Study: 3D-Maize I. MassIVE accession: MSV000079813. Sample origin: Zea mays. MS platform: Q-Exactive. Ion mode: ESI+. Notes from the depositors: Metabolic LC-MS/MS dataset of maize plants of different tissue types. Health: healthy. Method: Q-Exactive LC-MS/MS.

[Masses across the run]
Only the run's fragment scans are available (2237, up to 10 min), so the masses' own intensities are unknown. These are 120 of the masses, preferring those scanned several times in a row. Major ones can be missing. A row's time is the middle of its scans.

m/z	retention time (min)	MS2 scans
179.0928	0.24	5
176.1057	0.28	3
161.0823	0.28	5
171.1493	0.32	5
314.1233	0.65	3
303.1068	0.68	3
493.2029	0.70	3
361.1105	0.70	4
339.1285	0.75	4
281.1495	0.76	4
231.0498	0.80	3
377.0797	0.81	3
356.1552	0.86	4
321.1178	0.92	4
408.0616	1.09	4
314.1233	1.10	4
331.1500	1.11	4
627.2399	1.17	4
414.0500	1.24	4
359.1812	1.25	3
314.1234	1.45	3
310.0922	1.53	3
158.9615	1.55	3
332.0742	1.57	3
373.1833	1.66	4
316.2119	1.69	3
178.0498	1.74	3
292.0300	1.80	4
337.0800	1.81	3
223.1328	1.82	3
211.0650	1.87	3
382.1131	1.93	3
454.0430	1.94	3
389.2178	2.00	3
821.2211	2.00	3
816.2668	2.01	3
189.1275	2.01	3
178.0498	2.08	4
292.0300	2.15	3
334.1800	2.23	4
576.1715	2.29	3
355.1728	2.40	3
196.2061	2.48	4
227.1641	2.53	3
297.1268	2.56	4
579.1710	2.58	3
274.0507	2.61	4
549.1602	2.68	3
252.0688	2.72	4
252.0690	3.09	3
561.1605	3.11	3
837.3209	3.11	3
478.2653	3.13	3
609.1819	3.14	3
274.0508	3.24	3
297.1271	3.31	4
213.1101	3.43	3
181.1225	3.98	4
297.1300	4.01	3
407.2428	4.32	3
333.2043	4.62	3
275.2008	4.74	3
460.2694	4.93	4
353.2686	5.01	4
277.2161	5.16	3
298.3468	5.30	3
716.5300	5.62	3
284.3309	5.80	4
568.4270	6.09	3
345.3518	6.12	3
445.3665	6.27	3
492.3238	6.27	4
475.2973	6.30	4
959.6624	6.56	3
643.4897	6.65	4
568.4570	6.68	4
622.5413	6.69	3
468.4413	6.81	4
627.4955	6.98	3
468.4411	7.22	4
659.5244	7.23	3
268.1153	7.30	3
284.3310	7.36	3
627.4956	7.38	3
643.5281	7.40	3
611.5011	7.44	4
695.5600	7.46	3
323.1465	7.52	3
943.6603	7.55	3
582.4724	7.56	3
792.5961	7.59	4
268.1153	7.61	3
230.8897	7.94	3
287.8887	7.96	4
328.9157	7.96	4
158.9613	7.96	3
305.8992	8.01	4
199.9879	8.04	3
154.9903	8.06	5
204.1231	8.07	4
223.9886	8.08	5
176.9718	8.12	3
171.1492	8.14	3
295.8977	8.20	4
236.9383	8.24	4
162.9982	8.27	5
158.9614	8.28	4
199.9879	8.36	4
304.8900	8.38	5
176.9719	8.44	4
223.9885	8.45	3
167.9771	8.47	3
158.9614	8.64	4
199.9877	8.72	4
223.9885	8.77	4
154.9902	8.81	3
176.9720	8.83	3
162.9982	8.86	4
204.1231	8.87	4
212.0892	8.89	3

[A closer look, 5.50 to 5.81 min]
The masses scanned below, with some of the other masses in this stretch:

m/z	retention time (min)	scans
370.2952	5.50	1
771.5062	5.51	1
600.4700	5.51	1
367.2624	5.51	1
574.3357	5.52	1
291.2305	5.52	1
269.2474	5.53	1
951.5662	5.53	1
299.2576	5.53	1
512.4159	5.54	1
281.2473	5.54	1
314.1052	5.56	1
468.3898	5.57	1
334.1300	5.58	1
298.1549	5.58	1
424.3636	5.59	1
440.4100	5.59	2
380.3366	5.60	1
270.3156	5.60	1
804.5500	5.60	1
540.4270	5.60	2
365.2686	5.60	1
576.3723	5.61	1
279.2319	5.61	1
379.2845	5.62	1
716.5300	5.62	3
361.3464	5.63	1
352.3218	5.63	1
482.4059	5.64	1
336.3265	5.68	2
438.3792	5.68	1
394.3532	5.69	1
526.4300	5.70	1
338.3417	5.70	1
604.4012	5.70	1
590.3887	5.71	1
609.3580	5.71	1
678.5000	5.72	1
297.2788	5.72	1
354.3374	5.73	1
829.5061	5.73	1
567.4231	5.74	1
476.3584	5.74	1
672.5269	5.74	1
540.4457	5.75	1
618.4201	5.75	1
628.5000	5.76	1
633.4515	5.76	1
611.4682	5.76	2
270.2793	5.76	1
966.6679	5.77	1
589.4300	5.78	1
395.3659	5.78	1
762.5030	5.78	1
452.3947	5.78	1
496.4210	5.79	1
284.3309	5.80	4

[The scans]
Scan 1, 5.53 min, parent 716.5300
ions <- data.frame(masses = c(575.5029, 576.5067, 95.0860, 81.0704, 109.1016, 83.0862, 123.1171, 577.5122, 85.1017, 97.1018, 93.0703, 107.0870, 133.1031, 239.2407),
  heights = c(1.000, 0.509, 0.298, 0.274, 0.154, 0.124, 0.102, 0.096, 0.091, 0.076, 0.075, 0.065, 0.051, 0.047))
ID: Fragments with one fitting formula: 109.1016 C8H13+, 97.1018 C7H13+, 95.0860 C7H11+, 93.0703 C7H9+, 85.1017 C6H13+, 83.0862 C6H11+, 81.0704 C6H9+.

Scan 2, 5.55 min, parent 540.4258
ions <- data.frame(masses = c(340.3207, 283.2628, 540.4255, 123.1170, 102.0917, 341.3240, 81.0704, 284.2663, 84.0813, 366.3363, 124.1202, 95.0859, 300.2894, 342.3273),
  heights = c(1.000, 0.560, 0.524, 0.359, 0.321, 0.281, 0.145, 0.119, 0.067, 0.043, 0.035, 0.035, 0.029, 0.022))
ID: Ion C31H58NO6+, likely [M+H]+ of C31H57NO6; structure open.
Ranked candidates for C31H57NO6 [M+H]+:
- CCCCCCCCCCCCCCCC(=O)OCCN1C(C)(C)CC(OC(=O)CCC(=O)O)CC1(C)C (in silico), p=0.23
- not listed, p=0.77
Assigned peaks:
- 540.4255 = precursor
- 366.3363 = C23H44NO2+
- 340.3207 = C21H42NO2+
- 283.2628 = C18H35O2+
- 102.0917 = C5H12NO+
- 84.0813 = C5H10N+
- 81.0704 = C6H9+

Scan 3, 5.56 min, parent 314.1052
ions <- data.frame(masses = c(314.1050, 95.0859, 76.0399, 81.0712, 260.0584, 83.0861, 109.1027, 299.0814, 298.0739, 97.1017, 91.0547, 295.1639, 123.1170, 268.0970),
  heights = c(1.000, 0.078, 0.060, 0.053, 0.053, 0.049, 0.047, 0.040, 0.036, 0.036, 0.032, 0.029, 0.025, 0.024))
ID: Fragments with one fitting formula: 97.1017 C7H13+, 95.0859 C7H11+, 91.0547 C7H7+, 83.0861 C6H11+, 76.0399 C2H6NO2+.

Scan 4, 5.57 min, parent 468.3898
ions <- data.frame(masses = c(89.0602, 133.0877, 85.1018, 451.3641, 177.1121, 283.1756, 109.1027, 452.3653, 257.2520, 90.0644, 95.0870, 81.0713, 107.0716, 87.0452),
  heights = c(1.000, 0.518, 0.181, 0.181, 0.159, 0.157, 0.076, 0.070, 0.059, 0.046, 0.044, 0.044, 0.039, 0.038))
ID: Losses from the precursor: NH3 to 451.3641. Fragments with one fitting formula: 89.0602 C4H9O2+, 85.1018 C6H13+.

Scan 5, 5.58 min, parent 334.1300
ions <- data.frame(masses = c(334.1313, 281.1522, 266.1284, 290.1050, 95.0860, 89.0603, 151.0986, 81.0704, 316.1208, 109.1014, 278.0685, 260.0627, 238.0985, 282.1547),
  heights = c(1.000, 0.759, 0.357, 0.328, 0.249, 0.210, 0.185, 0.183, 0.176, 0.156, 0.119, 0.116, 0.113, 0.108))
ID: Losses from the precursor: H2O to 316.1208, C4H8 to 278.0685. Fragments with one fitting formula: 109.1014 C8H13+, 95.0860 C7H11+, 89.0603 C4H9O2+, 81.0704 C6H9+.

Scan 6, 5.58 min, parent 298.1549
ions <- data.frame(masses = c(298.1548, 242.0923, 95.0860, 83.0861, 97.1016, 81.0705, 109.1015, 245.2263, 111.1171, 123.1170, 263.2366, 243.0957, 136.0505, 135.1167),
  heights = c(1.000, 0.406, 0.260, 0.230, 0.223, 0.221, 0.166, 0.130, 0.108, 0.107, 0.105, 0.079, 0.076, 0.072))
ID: Losses from the precursor: C4H8 to 242.0923. Tentative formulas, best first: C17H20N3O2+, score 0.56. If right, neutral C17H19N3O2, [M+H]+. Assuming C17H20N3O2+: peaks explained: 242.0923 C13H12N3O2+, 136.0505 C6H6N3O+, 135.1167 C10H15+, 111.1171 C8H15+, 109.1015 C8H13+, 97.1016 C7H13+, 95.0860 C7H11+, 83.0861 C6H11+, 81.0705 C6H9+.

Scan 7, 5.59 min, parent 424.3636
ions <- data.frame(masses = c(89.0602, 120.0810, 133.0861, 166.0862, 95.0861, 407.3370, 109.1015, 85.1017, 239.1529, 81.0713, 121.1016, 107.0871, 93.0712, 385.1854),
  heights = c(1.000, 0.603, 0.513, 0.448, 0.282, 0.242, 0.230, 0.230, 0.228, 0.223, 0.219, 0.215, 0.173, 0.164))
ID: Ion formula C22H50NO6+; adduct and structure open. A better scan would help confirm this.
Assigned peaks:
- 407.3370 = C22H47O6+
- 109.1015 = C8H13+
- 95.0861 = C7H11+
- 85.1017 = C6H13+

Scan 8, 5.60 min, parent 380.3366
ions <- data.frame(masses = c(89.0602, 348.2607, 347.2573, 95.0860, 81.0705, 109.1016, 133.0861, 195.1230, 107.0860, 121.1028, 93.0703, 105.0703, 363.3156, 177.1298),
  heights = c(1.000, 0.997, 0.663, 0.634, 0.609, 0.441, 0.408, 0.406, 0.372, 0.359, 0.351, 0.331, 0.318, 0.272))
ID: Fragments with one fitting formula: 109.1016 C8H13+, 107.0860 C8H11+, 105.0703 C8H9+, 95.0860 C7H11+, 93.0703 C7H9+, 89.0602 C4H9O2+, 81.0705 C6H9+.

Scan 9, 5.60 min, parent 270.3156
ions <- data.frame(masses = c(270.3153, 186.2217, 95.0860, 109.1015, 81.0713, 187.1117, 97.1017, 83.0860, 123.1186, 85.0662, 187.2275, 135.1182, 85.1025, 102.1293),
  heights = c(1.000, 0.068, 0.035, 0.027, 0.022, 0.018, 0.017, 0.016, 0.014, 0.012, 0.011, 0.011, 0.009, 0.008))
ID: Ion formula C18H40N+; adduct and structure open. A better scan would help confirm this.

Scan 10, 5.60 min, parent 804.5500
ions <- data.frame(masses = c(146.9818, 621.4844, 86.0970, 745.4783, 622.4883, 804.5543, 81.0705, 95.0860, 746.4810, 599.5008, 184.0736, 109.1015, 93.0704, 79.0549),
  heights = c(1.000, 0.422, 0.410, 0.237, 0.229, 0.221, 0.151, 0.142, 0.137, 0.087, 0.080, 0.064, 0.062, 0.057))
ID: A weak lead: PC 36:4, C44H80NO8P, [M+Na]+.
Assigned peaks:
- 804.5543 = precursor
- 745.4783 = C41H71NaO8P+
- 599.5008 = C37H68NaO4+
- 146.9818 = C2H5NaO4P+
- 109.1015 = C8H13+
- 95.0860 = C7H11+
- 93.0704 = C7H9+
- 86.0970 = C5H12N+
- 81.0705 = C6H9+
- 79.0549 = C6H7+

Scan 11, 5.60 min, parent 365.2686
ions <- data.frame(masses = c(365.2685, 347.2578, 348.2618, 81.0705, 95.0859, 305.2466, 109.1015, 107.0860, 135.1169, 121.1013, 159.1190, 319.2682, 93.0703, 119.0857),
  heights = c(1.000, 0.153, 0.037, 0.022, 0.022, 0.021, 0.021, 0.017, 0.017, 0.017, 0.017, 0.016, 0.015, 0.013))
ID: Ion C22H37O4+, likely [M+H]+ of C22H36O4; structure open.
Assigned peaks:
- 365.2685 = precursor
- 347.2578 = C22H35O3+
- 135.1169 = C10H15+
- 119.0857 = C9H11+
- 109.1015 = C8H13+
- 107.0860 = C8H11+
- 95.0859 = C7H11+
- 93.0703 = C7H9+
- 81.0705 = C6H9+

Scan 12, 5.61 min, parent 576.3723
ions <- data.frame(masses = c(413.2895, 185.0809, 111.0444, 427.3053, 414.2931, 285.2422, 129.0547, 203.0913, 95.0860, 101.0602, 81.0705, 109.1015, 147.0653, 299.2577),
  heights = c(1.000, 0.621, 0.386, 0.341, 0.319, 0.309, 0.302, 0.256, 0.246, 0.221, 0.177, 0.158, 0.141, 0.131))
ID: Tentative composition C29H54NO10+.
Assigned peaks:
- 427.3053 = C24H43O6+
- 413.2895 = C23H41O6+
- 299.2577 = C18H35O3+
- 285.2422 = C17H33O3+
- 203.0913 = C9H15O5+
- 185.0809 = C9H13O4+
- 147.0653 = C6H11O4+
- 129.0547 = C6H9O3+
- 111.0444 = C6H7O2+
- 109.1015 = C8H13+
- 101.0602 = C5H9O2+
- 95.0860 = C7H11+
- 81.0705 = C6H9+

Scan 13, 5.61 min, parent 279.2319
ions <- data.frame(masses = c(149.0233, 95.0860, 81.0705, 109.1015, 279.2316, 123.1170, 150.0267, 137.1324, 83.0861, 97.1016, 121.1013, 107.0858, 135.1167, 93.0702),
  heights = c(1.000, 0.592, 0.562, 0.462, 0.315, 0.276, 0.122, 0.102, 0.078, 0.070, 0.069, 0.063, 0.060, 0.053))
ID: Ion formula C18H31O2+; adduct and structure open.
Assigned peaks:
- 279.2316 = precursor
- 137.1324 = C10H17+
- 135.1167 = C10H15+
- 109.1015 = C8H13+
- 107.0858 = C8H11+
- 97.1016 = C7H13+
- 95.0860 = C7H11+
- 93.0702 = C7H9+
- 83.0861 = C6H11+
- 81.0705 = C6H9+

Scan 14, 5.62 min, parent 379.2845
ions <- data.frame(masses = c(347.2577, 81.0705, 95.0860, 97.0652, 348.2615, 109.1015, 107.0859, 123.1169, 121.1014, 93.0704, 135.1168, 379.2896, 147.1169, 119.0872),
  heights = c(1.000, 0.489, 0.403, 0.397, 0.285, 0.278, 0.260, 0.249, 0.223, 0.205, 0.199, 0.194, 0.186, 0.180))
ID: Tentative composition C23H39O4+.
Ranked candidates for C23H38O4 [M+H]+:
- CCC=CC=CC=CCCCCCCCCC1(C)CC(C)(CC(=O)O)OO1, p=0.12
- COC1(OC)CCC2(C)C(CCC3C2CCC2(C)C(OC(C)=O)CCC32)C1, p=0.09
- C=C1CCC2C(C)(COC(C)=O)CCCC2(C)C1CCC(C)CC(=O)OC, p=0.07
- not listed, p=0.72
Assigned peaks:
- 379.2896 = precursor
- 347.2577 = C22H35O3+
- 147.1169 = C11H15+
- 135.1168 = C10H15+
- 109.1015 = C8H13+
- 107.0859 = C8H11+
- 97.0652 = C6H9O+
- 95.0860 = C7H11+
- 93.0704 = C7H9+
- 81.0705 = C6H9+

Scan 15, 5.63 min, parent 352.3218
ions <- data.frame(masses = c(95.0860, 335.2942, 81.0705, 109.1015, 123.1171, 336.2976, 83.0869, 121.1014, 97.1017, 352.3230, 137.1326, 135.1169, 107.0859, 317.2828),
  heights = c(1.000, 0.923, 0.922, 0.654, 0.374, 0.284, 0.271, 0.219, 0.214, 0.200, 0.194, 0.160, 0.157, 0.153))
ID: A weak lead: FA 22:3, C22H38O2, [M+NH4]+.
Assigned peaks:
- 352.3230 = precursor
- 335.2942 = C22H39O2+
- 137.1326 = C10H17+
- 135.1169 = C10H15+
- 109.1015 = C8H13+
- 107.0859 = C8H11+
- 97.1017 = C7H13+
- 95.0860 = C7H11+
- 81.0705 = C6H9+

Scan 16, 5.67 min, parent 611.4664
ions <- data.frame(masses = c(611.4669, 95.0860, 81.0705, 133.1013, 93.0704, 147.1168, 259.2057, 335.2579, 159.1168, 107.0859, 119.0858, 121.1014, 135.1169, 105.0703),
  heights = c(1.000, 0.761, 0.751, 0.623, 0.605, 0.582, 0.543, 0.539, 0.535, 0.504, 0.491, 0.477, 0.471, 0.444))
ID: Ion formula C39H63O5+; adduct and structure open.
Assigned peaks:
- 611.4669 = precursor
- 335.2579 = C21H35O3+
- 259.2057 = C18H27O+
- 159.1168 = C12H15+
- 147.1168 = C11H15+
- 135.1169 = C10H15+
- 133.1013 = C10H13+
- 119.0858 = C9H11+
- 107.0859 = C8H11+
- 105.0703 = C8H9+
- 95.0860 = C7H11+
- 93.0704 = C7H9+
- 81.0705 = C6H9+

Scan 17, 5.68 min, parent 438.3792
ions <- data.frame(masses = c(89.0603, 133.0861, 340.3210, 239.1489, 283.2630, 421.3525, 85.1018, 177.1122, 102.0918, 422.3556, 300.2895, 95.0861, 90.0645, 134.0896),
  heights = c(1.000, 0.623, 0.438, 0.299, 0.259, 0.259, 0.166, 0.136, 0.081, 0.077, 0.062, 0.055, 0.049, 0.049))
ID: Tentative composition C23H52NO6+.
Assigned peaks:
- 421.3525 = C23H49O6+
- 340.3210 = C21H42NO2+
- 239.1489 = C10H23O6+
- 95.0861 = C7H11+
- 85.1018 = C6H13+

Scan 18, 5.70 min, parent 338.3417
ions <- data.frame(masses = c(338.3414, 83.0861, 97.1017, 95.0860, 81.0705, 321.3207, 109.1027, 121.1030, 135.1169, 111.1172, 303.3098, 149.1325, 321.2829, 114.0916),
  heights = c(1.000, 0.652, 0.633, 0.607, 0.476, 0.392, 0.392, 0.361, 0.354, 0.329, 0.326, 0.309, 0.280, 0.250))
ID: Ion C22H44NO+, likely [M+H]+ of C22H43NO; structure open.
Assigned peaks:
- 338.3414 = precursor
- 149.1325 = C11H17+
- 135.1169 = C10H15+
- 114.0916 = C6H12NO+
- 111.1172 = C8H15+
- 97.1017 = C7H13+
- 95.0860 = C7H11+
- 83.0861 = C6H11+
- 81.0705 = C6H9+

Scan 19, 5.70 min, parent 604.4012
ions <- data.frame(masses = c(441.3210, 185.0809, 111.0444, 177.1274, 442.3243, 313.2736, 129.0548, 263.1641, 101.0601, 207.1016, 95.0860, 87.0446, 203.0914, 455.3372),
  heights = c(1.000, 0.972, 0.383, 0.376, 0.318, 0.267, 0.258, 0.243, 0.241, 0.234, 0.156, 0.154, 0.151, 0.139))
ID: Tentative composition C31H58NO10+.
Assigned peaks:
- 455.3372 = C26H47O6+
- 441.3210 = C25H45O6+
- 313.2736 = C19H37O3+
- 263.1641 = C16H23O3+
- 207.1016 = C12H15O3+
- 203.0914 = C9H15O5+
- 185.0809 = C9H13O4+
- 177.1274 = C12H17O+
- 129.0548 = C6H9O3+
- 111.0444 = C6H7O2+
- 101.0601 = C5H9O2+
- 95.0860 = C7H11+
- 87.0446 = C4H7O2+

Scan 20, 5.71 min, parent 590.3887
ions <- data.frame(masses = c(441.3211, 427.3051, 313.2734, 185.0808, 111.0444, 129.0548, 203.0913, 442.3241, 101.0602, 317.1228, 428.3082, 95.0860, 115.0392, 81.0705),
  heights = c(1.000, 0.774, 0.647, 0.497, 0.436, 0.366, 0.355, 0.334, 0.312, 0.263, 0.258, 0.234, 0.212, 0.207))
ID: Tentative composition C30H56NO10+.
Assigned peaks:
- 441.3211 = C25H45O6+
- 427.3051 = C24H43O6+
- 317.1228 = C14H21O8+
- 313.2734 = C19H37O3+
- 203.0913 = C9H15O5+
- 185.0808 = C9H13O4+
- 129.0548 = C6H9O3+
- 115.0392 = C5H7O3+
- 111.0444 = C6H7O2+
- 101.0602 = C5H9O2+
- 95.0860 = C7H11+
- 81.0705 = C6H9+

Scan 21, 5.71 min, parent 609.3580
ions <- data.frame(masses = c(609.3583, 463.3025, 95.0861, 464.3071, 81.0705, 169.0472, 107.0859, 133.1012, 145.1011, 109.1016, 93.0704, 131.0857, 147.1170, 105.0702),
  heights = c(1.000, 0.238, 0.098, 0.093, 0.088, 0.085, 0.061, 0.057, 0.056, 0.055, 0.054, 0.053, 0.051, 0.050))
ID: Losses from the precursor: C6H10O4 to 463.3025. Fragments with one fitting formula: 147.1170 C11H15+, 145.1011 C11H13+, 133.1012 C10H13+, 131.0857 C10H11+, 109.1016 C8H13+, 107.0859 C8H11+, 105.0702 C8H9+, 95.0861 C7H11+, 93.0704 C7H9+, 81.0705 C6H9+.

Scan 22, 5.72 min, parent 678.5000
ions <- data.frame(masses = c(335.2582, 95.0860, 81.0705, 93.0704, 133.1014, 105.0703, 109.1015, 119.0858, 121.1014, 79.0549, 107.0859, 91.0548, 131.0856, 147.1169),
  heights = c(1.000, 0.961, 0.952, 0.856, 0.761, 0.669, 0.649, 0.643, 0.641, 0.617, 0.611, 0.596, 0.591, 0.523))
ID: Fragments with one fitting formula: 147.1169 C11H15+, 133.1014 C10H13+, 131.0856 C10H11+, 119.0858 C9H11+, 109.1015 C8H13+, 107.0859 C8H11+, 105.0703 C8H9+, 95.0860 C7H11+, 93.0704 C7H9+, 91.0548 C7H7+, 81.0705 C6H9+, 79.0549 C6H7+.

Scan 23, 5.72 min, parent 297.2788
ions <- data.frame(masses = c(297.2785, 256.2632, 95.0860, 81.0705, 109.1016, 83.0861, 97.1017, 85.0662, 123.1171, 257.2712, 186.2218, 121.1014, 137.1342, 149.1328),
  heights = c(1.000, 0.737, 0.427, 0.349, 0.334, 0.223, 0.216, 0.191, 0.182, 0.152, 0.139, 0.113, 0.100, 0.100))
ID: Ion C19H37O2+, likely [M+H]+ of C19H36O2; structure open.
Assigned peaks:
- 297.2785 = precursor
- 149.1328 = C11H17+
- 109.1016 = C8H13+
- 97.1017 = C7H13+
- 95.0860 = C7H11+
- 83.0861 = C6H11+
- 81.0705 = C6H9+

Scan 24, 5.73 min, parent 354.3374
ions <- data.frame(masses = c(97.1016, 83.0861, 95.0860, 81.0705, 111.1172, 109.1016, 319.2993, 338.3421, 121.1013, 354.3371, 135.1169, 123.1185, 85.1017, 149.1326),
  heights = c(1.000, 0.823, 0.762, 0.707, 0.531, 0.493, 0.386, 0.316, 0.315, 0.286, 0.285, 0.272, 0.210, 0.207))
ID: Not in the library, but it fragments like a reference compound (NCCCCCCCCCCCCCCCC(=O)C1CCCCC1) offset by +15.9949 = +O. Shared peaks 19, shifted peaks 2. That gives C22H43NO2 ([M+H]+). The link is tentative.
Assigned peaks:
- 354.3371 = precursor
- 319.2993 = C22H39O+
- 149.1326 = C11H17+
- 135.1169 = C10H15+
- 111.1172 = C8H15+
- 109.1016 = C8H13+
- 97.1016 = C7H13+
- 95.0860 = C7H11+
- 85.1017 = C6H13+
- 83.0861 = C6H11+
- 81.0705 = C6H9+

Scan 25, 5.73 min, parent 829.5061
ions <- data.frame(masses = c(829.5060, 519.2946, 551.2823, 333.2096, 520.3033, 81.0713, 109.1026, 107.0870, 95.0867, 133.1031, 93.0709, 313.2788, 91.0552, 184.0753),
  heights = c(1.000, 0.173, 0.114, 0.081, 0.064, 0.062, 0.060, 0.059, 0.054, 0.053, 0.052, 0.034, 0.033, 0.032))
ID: Tentative composition C45H74NaO12+. A better scan would help confirm this.
Assigned peaks:
- 829.5060 = precursor
- 551.2823 = C27H44NaO10+
- 95.0867 = C7H11+
- 93.0709 = C7H9+
- 91.0552 = C7H7+

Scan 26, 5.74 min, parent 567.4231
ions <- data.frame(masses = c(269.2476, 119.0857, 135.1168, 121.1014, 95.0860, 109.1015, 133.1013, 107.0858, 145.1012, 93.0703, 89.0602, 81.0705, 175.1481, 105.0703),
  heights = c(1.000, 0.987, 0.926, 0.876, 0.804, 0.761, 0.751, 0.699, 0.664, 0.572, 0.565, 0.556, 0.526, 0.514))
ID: Ion C40H55O2+, likely [M+H]+ of C40H54O2; structure open. Likely class: Prenol lipids.
Ranked candidates for C40H54O2 [M+H]+:
- Diatoxanthin, CC(C#CC1=C(C)CC(O)CC1(C)C)=CC=CC(C)=CC=CC=C(C)C=CC=C(C)C=CC1=C(C)CC(O)CC1(C)C, p=0.10
- not listed, p=0.90
Assigned peaks:
- 269.2476 = C17H33O2+
- 175.1481 = C13H19+
- 145.1012 = C11H13+
- 135.1168 = C10H15+
- 133.1013 = C10H13+
- 119.0857 = C9H11+
- 109.1015 = C8H13+
- 107.0858 = C8H11+
- 105.0703 = C8H9+
- 95.0860 = C7H11+
- 93.0703 = C7H9+
- 81.0705 = C6H9+

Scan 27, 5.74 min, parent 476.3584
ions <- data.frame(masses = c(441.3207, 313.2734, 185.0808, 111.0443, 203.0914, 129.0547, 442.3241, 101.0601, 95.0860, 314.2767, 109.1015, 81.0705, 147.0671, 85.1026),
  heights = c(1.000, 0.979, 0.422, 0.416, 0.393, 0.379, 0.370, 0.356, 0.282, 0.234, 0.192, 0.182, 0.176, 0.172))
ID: Tentative composition C25H50NO7+.
Assigned peaks:
- 441.3207 = C25H45O6+
- 313.2734 = C19H37O3+
- 203.0914 = C9H15O5+
- 185.0808 = C9H13O4+
- 129.0547 = C6H9O3+
- 111.0443 = C6H7O2+
- 109.1015 = C8H13+
- 101.0601 = C5H9O2+
- 95.0860 = C7H11+
- 81.0705 = C6H9+

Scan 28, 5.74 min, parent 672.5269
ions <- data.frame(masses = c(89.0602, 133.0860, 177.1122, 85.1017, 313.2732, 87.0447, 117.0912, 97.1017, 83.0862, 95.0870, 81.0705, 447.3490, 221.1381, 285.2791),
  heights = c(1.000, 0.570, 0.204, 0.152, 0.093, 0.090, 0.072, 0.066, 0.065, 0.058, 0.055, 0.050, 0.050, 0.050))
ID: Ion C34H74NO11+, likely [M+NH4]+ of C34H70O11; structure open.
Ranked candidates for C34H70O11 [M+NH4]+:
- CCCCCCCCCCCCCCOCCOCCOCCOCCOCCOCCOCCOCCOCCOCCO, p=0.21
- not listed, p=0.79
Assigned peaks:
- 313.2732 = C19H37O3+
- 285.2791 = C18H37O2+
- 221.1381 = C10H21O5+
- 177.1122 = C8H17O4+
- 133.0860 = C6H13O3+
- 117.0912 = C6H13O2+
- 97.1017 = C7H13+
- 89.0602 = C4H9O2+
- 87.0447 = C4H7O2+
- 85.1017 = C6H13+
- 83.0862 = C6H11+
- 81.0705 = C6H9+

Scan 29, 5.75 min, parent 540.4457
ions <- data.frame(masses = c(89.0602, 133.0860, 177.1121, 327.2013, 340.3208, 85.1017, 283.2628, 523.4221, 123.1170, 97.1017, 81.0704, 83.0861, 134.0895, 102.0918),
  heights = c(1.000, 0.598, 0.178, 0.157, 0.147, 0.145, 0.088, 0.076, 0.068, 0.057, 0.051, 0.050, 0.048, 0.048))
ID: [M+NH4]+ of C28H58O8; a weak lead is CCCCCCCCCCCCCCOCCOCCOCCOCCOCCOCCOCCO or something close to it.
Assigned peaks:
- 523.4221 = C28H59O8+
- 327.2013 = C14H31O8+
- 283.2628 = C18H35O2+
- 97.1017 = C7H13+
- 85.1017 = C6H13+
- 83.0861 = C6H11+
- 81.0704 = C6H9+

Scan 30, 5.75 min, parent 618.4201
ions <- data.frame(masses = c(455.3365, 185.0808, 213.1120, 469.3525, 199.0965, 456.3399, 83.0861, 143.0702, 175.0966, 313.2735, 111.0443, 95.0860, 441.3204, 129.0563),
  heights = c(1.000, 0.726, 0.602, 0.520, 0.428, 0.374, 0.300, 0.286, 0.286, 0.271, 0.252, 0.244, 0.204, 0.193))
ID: Tentative composition C32H60NO10+.
Assigned peaks:
- 469.3525 = C27H49O6+
- 455.3365 = C26H47O6+
- 441.3204 = C25H45O6+
- 313.2735 = C19H37O3+
- 213.1120 = C11H17O4+
- 199.0965 = C10H15O4+
- 185.0808 = C9H13O4+
- 175.0966 = C8H15O4+
- 143.0702 = C7H11O3+
- 111.0443 = C6H7O2+
- 95.0860 = C7H11+
- 83.0861 = C6H11+

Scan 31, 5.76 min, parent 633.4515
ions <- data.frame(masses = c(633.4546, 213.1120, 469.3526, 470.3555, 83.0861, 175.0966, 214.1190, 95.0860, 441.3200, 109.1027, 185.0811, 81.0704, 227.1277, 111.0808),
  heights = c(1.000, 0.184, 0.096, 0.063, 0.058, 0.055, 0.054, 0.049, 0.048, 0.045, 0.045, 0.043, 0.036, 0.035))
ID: Ion C32H66NaO10+, likely [M+Na]+ of C32H66O10; structure open. Likely class: Organooxygen compounds. This ion alone may not settle the call.
Assigned peaks:
- 633.4546 = precursor
- 469.3526 = C25H50NaO6+
- 441.3200 = C23H46NaO6+
- 227.1277 = C12H19O4+
- 213.1120 = C11H17O4+
- 185.0811 = C9H13O4+
- 175.0966 = C8H15O4+
- 111.0808 = C7H11O+
- 95.0860 = C7H11+
- 83.0861 = C6H11+
- 81.0704 = C6H9+

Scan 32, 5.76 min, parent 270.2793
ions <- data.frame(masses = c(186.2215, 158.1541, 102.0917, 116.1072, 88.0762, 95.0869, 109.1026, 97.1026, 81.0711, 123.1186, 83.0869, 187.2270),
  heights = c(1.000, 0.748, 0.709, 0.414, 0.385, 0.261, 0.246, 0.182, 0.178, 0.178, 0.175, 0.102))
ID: Tentative formulas, best first: C17H36NO+, score 0.86. If right, neutral C17H35NO, [M+H]+. Assuming C17H36NO+: assigned ions: 186.2215 C12H28N+, 158.1541 C9H20NO+, 116.1072 C6H14NO+, 102.0917 C5H12NO+, 88.0762 C4H10NO+.

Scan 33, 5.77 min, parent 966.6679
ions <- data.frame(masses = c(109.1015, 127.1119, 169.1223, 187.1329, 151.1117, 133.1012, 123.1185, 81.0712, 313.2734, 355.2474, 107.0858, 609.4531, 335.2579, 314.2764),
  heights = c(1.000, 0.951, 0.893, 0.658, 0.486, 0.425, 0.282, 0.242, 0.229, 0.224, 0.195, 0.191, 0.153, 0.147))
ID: Fragments with one fitting formula: 133.1012 C10H13+, 109.1015 C8H13+, 107.0858 C8H11+.

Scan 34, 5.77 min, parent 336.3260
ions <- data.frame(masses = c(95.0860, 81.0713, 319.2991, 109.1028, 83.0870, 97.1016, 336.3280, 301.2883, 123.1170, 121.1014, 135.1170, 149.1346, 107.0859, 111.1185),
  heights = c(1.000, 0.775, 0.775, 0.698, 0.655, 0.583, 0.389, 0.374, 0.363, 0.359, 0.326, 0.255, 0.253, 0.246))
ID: Comes out with scan 24, and together they fit one molecule, C22H43NO2, as [M+H]+ there and [M+H-H2O]+ here. So this ion is probably C22H42NO+.
Assigned peaks:
- 336.3280 = precursor
- 319.2991 = C22H39O+
- 301.2883 = C22H37+
- 135.1170 = C10H15+
- 107.0859 = C8H11+
- 97.1016 = C7H13+
- 95.0860 = C7H11+

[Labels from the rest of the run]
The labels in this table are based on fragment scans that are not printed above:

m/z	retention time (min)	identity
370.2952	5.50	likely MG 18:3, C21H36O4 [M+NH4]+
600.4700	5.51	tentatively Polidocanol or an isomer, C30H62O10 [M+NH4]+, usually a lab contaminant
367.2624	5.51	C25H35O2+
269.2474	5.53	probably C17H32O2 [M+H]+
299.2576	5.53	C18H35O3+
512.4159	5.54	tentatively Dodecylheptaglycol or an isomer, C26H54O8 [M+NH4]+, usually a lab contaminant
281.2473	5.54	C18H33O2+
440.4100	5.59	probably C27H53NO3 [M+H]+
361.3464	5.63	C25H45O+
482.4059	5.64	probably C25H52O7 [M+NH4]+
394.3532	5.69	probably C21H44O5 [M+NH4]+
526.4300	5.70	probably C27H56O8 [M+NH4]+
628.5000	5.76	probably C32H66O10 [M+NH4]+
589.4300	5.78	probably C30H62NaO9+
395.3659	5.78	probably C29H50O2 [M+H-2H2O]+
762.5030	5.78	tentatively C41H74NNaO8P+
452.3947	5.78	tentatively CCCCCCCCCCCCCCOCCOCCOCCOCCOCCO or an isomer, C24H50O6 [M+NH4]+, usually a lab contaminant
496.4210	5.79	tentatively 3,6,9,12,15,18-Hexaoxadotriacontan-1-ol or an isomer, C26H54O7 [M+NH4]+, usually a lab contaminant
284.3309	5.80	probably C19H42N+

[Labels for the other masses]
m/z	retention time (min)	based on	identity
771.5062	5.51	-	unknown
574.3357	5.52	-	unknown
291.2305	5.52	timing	probably [M+Na]+ of the molecule that gives 269.2474 (C17H32O2)
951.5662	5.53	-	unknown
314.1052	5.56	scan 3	unknown
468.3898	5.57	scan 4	unknown
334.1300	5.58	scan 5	unknown
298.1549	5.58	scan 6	unknown
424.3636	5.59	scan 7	probably C22H50NO6+
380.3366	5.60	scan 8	unknown
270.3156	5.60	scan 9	probably C18H40N+
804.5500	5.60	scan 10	tentatively PC 36:4, C44H80NO8P [M+Na]+
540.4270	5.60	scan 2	probably C31H57NO6 [M+H]+
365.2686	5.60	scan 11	probably C22H36O4 [M+H]+
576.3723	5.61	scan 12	tentatively C29H54NO10+
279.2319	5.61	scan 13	C18H31O2+
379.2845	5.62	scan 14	tentatively C23H39O4+
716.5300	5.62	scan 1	unknown
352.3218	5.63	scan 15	tentatively FA 22:3, C22H38O2 [M+NH4]+
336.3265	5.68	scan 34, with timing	probably [M+H-H2O]+ of the molecule that gives 354.3374 (C22H43NO2)
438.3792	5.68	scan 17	tentatively C23H52NO6+
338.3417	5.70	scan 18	probably C22H43NO [M+H]+
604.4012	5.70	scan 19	tentatively C31H58NO10+
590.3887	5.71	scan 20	tentatively C30H56NO10+
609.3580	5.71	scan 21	unknown
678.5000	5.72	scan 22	unknown
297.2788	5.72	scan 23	probably C19H36O2 [M+H]+
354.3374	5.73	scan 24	probably C22H43NO2 [M+H]+
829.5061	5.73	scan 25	tentatively C45H74NaO12+
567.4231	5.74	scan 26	probably C40H54O2 [M+H]+
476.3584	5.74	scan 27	tentatively C25H50NO7+
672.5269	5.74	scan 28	probably C34H70O11 [M+NH4]+
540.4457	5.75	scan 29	tentatively CCCCCCCCCCCCCCOCCOCCOCCOCCOCCOCCOCCO or an isomer, C28H58O8 [M+NH4]+, usually a lab contaminant
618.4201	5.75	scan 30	tentatively C32H60NO10+
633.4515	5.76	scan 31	probably C32H66O10 [M+Na]+
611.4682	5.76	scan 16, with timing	C39H63O5+, though it may just be [M+H]+ of the molecule that gives 633.4515 (C32H66O10)
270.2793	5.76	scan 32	unknown
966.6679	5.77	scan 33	unknown

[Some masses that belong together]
- At 5.53 min, 2 masses probably come from one molecule, C17H32O2: 269.2474 [M+H]+ and 291.2305 [M+Na]+.
- At 5.73 min, 2 masses probably come from one molecule, C22H43NO2: 354.3374 [M+H]+ and 336.3265 [M+H-H2O]+.